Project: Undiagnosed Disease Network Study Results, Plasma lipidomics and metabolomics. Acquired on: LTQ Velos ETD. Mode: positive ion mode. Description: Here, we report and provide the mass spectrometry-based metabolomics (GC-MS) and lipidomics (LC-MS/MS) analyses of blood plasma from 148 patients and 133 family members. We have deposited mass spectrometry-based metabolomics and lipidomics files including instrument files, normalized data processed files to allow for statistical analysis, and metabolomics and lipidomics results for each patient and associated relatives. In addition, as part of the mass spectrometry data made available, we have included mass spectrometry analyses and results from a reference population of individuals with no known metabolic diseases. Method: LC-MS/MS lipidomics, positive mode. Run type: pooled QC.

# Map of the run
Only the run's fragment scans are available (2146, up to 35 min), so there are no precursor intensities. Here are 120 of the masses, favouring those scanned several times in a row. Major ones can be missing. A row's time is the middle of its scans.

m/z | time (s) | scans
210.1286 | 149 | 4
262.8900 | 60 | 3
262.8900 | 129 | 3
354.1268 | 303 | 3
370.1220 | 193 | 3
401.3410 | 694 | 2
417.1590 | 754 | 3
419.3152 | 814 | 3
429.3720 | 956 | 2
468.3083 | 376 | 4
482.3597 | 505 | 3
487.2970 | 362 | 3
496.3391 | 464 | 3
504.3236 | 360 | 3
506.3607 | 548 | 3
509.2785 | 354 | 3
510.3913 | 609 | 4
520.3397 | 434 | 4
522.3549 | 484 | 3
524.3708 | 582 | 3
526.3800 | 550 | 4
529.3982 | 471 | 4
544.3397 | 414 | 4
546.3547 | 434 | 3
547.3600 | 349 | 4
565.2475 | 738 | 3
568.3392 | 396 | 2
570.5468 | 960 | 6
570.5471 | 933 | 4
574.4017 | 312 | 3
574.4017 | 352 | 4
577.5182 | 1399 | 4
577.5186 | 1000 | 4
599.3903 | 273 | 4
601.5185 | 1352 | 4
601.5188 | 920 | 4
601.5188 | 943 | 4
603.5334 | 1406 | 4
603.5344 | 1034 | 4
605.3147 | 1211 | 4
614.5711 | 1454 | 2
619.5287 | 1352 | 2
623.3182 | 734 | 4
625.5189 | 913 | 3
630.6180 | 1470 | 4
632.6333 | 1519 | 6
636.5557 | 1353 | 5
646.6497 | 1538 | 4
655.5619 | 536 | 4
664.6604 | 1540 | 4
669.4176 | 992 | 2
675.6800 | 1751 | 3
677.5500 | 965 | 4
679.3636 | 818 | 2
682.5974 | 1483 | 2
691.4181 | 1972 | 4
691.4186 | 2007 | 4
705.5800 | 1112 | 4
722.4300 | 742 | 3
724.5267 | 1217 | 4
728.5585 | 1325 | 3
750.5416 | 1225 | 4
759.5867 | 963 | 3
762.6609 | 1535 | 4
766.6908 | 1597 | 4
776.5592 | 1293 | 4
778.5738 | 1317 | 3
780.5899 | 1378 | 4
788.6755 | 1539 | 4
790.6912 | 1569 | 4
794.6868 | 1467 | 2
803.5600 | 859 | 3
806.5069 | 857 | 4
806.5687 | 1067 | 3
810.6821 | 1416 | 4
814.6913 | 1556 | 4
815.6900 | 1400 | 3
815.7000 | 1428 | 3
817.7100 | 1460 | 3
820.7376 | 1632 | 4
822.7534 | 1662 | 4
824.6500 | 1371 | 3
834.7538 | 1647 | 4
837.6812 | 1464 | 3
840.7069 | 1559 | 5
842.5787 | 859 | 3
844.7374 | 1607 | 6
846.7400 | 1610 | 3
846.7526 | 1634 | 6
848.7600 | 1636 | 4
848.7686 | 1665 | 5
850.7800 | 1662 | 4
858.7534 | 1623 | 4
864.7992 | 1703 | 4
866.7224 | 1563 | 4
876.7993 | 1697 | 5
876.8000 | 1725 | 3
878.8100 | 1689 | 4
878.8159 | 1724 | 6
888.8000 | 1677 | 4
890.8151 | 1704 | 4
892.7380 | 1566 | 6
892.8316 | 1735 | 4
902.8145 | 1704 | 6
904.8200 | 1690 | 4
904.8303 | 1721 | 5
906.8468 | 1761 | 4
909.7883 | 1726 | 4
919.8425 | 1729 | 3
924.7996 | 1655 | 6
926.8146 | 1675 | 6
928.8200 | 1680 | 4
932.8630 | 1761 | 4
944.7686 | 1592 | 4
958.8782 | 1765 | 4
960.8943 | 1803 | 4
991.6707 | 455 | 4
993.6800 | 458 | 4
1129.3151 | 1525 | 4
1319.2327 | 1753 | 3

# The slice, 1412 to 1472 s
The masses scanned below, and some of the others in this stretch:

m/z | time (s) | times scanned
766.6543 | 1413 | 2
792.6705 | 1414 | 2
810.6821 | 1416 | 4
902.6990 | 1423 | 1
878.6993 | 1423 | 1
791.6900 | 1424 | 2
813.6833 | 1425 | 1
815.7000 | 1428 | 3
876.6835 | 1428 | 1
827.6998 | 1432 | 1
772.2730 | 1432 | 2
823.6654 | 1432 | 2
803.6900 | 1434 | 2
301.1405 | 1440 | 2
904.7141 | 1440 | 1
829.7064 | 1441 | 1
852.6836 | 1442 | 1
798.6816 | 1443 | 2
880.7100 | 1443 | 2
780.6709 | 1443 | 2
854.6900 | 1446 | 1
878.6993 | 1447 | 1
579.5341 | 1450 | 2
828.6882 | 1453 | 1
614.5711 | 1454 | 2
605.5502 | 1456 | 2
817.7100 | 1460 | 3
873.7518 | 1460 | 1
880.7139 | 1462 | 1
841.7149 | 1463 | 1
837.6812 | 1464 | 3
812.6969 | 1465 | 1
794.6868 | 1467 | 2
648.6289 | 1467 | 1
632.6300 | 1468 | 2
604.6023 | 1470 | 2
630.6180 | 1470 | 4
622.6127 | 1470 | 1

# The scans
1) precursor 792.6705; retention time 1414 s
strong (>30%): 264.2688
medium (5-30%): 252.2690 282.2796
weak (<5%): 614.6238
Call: Likely the lipid HexCer 42:2;O2 (C48H91NO8, [M+H-H2O]+). Confidence 0.82.
Peaks: 252.2690: C17H34N+; 264.2688: C18H34N+; 282.2796: C18H36NO+; 614.6238: C42H80NO+

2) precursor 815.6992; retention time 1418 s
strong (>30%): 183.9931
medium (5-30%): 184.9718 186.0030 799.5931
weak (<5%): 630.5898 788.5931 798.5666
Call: Tentatively the lipid SM 42:1;O2 (C47H95N2O6P, [M+H]+). Confidence 0.61.
Peaks: 183.9931: C7H5O4P+•

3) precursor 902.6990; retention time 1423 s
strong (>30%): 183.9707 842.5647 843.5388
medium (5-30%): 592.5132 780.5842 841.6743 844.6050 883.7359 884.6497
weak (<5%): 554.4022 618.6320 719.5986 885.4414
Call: Best ion formula, uncertain: C54H97NO7P+. This scan alone may not settle the call. Much of the strong signal is not assigned to this ion.

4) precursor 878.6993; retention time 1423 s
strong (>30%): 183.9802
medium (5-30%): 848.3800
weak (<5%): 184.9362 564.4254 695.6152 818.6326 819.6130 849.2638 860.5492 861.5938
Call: Best ion formula, uncertain: C52H97NO7P+. This scan alone may not settle the call. Confidence 0.70.

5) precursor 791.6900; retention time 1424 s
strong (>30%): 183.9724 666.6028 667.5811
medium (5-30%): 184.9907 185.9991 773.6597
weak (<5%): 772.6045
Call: Best ion formula, uncertain: C45H94N2O6P+. What was isolated is the M+2 isotope of that ion.

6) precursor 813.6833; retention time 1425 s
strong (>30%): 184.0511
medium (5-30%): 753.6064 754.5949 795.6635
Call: Likely the lipid SM 42:2;O2 (C47H93N2O6P, [M+H]+). This scan alone may not settle the call. Confidence 0.75.
Peaks: 184.0511: C12H8O2+•; 753.6064: C44H84NO6P+•

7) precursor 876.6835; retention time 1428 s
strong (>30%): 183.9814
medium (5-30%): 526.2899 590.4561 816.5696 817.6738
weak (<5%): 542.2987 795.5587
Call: Best ion formula, uncertain: C52H95NO7P+. This scan alone may not settle the call. Much of the strong signal is not assigned to this ion.

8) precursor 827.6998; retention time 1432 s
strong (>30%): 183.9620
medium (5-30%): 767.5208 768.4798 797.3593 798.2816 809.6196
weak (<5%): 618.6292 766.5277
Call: Best ion formula, uncertain: C48H96N2O6P+. This scan alone may not settle the call. Much of the strong signal is not assigned to this ion.

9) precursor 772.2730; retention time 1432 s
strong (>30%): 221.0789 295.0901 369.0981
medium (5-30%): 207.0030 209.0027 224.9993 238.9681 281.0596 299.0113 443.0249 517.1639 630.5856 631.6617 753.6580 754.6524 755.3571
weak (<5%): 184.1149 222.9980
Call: Likely siloxane background ion. This scan alone may not settle the call. Confidence 0.93.

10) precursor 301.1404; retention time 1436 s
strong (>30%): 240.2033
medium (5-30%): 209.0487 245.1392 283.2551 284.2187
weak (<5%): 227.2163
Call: Best ion formula, uncertain: C16H22NaO4+. Another ion of the same compound would help confirm this. Much of the strong signal is not assigned to this ion.

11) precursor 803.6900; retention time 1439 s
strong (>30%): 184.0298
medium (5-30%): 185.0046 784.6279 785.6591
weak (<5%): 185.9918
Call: Best ion formula, uncertain: C46H94N2O6P+. What was isolated is the M+2 isotope of that ion.

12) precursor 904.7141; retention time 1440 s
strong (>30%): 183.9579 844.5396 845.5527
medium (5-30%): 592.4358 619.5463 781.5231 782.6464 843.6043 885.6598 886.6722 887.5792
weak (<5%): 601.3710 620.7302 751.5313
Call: Best ion formula, uncertain: C54H99NO7P+. This scan alone may not settle the call. Much of the strong signal is not assigned to this ion.

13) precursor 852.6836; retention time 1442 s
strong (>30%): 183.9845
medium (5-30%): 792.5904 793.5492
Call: Best ion formula, uncertain: C50H95NO7P+. This scan alone may not settle the call. Much of the strong signal is not assigned to this ion.

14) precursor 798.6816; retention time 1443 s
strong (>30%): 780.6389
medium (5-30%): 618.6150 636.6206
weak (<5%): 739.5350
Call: Composition C47H92NO8+; not identified further. This scan alone may not settle the call. Much of the strong signal is not assigned to this ion.

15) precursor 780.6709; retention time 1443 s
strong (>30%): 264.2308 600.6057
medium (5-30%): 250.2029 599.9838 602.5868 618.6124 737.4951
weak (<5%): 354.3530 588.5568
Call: C47H90NO7+; most likely C47H91NO8 as [M+H-H2O]+. No structure assigned. This scan alone may not settle the call. Confidence 0.92.
Peaks: 588.5568: C35H74NO5+; 600.6057: C41H78NO+; 602.5868: C40H76NO2+; 618.6124: C45H78+•

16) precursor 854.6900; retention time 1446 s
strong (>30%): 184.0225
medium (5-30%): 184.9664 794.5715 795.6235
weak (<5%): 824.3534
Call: Best ion formula, uncertain: C50H95NO7P+. What was isolated is the M+2 isotope of that ion.

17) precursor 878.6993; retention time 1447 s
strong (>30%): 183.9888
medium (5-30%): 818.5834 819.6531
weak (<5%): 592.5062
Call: Best ion formula, uncertain: C52H97NO7P+. This scan alone may not settle the call.

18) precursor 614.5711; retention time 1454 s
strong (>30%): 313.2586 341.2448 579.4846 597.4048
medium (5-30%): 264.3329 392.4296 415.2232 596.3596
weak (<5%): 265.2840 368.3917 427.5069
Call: Best ion formula, uncertain: C37H76NO5+. This scan alone may not settle the call.

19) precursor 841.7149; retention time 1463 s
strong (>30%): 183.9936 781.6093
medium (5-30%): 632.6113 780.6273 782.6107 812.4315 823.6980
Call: Best ion formula, uncertain: C49H98N2O6P+. This scan alone may not settle the call.

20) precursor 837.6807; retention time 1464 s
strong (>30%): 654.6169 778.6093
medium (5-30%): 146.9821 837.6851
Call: Likely the lipid SM 42:1;O2 (C47H95N2O6P, [M+Na]+). Confidence 0.83.
Peaks: 146.9821: C2H5NaO4P+; 778.6093: C44H86NNaO6P+ (C3H9N lost); 837.6851: C47H95N2NaO6P+ (precursor)

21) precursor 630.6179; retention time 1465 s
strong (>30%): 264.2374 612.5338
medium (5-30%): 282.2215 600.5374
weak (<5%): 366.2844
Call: Best ion formula, uncertain: C42H80NO2+. This scan alone may not settle the call. Much of the strong signal is not assigned to this ion.

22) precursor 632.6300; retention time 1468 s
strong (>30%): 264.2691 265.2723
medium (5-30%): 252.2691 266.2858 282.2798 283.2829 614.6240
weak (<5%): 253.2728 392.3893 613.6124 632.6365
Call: Composition C42H82NO2+; not identified further. Confidence 1.00.
Peaks: 252.2691: C17H34N+; 264.2691: C18H34N+; 282.2798: C18H36NO+; 614.6240: C42H80NO+ (H2O lost); 632.6365: C42H82NO2+ (precursor)

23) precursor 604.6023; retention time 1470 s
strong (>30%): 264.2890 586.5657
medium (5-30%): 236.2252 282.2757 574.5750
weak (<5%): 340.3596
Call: Likely inorganic or metal-containing ion. Confidence 0.80.

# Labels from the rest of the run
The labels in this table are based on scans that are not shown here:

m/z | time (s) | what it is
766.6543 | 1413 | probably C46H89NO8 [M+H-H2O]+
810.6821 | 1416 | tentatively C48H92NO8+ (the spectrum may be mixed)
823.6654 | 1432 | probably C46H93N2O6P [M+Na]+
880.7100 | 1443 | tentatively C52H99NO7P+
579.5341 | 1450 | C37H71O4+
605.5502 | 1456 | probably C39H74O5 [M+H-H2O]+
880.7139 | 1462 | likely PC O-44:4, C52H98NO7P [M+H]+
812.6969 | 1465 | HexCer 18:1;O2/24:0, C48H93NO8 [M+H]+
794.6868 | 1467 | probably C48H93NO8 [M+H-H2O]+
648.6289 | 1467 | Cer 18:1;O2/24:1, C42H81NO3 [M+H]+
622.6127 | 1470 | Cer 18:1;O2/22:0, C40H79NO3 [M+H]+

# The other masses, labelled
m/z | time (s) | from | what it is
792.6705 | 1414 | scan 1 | likely HexCer 42:2;O2, C48H91NO8 [M+H-H2O]+
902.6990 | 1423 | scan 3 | tentatively C54H97NO7P+ (the spectrum may be mixed)
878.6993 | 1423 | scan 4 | tentatively C52H97NO7P+
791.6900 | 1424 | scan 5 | perhaps an isotope peak of C45H94N2O6P+
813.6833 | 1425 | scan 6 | likely SM 42:2;O2, C47H93N2O6P [M+H]+
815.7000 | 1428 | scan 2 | tentatively SM 42:1;O2, C47H95N2O6P [M+H]+
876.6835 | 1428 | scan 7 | tentatively C52H95NO7P+ (the spectrum may be mixed)
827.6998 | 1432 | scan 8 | tentatively C48H96N2O6P+ (the spectrum may be mixed)
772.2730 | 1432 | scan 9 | probably a siloxane background ion
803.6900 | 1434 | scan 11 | perhaps an isotope peak of C46H94N2O6P+
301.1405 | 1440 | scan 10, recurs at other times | tentatively C16H22NaO4+ (the spectrum may be mixed) (perhaps background, or a peak's tail)
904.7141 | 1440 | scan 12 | tentatively C54H99NO7P+ (the spectrum may be mixed)
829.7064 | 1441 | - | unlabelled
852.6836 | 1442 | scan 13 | tentatively C50H95NO7P+ (the spectrum may be mixed)
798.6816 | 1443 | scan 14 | probably C47H92NO8+ (the spectrum may be mixed)
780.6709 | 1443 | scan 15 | probably C47H91NO8 [M+H-H2O]+
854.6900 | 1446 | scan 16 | perhaps an isotope peak of C50H95NO7P+
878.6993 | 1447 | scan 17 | tentatively C52H97NO7P+
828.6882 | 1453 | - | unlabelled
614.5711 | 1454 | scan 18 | tentatively C37H76NO5+
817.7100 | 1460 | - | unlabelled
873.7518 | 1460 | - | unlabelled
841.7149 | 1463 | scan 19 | tentatively C49H98N2O6P+
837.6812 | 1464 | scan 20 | likely SM 42:1;O2, C47H95N2O6P [M+Na]+
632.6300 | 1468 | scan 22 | C42H82NO2+
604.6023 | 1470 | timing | probably [M+H-H2O]+ of the molecule that gives 622.6127 (Cer 18:1;O2/22:0)
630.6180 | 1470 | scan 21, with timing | probably [M+H-H2O]+ of the molecule that gives 648.6289 (Cer 18:1;O2/24:1)

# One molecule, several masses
- At 1467 s, 2 masses probably come from one molecule, Cer 18:1;O2/24:1 (C42H81NO3): 648.6289 [M+H]+ and 630.6180 [M+H-H2O]+.
- At 1470 s, 2 masses probably come from one molecule, Cer 18:1;O2/22:0 (C40H79NO3): 622.6127 [M+H]+ and 604.6023 [M+H-H2O]+.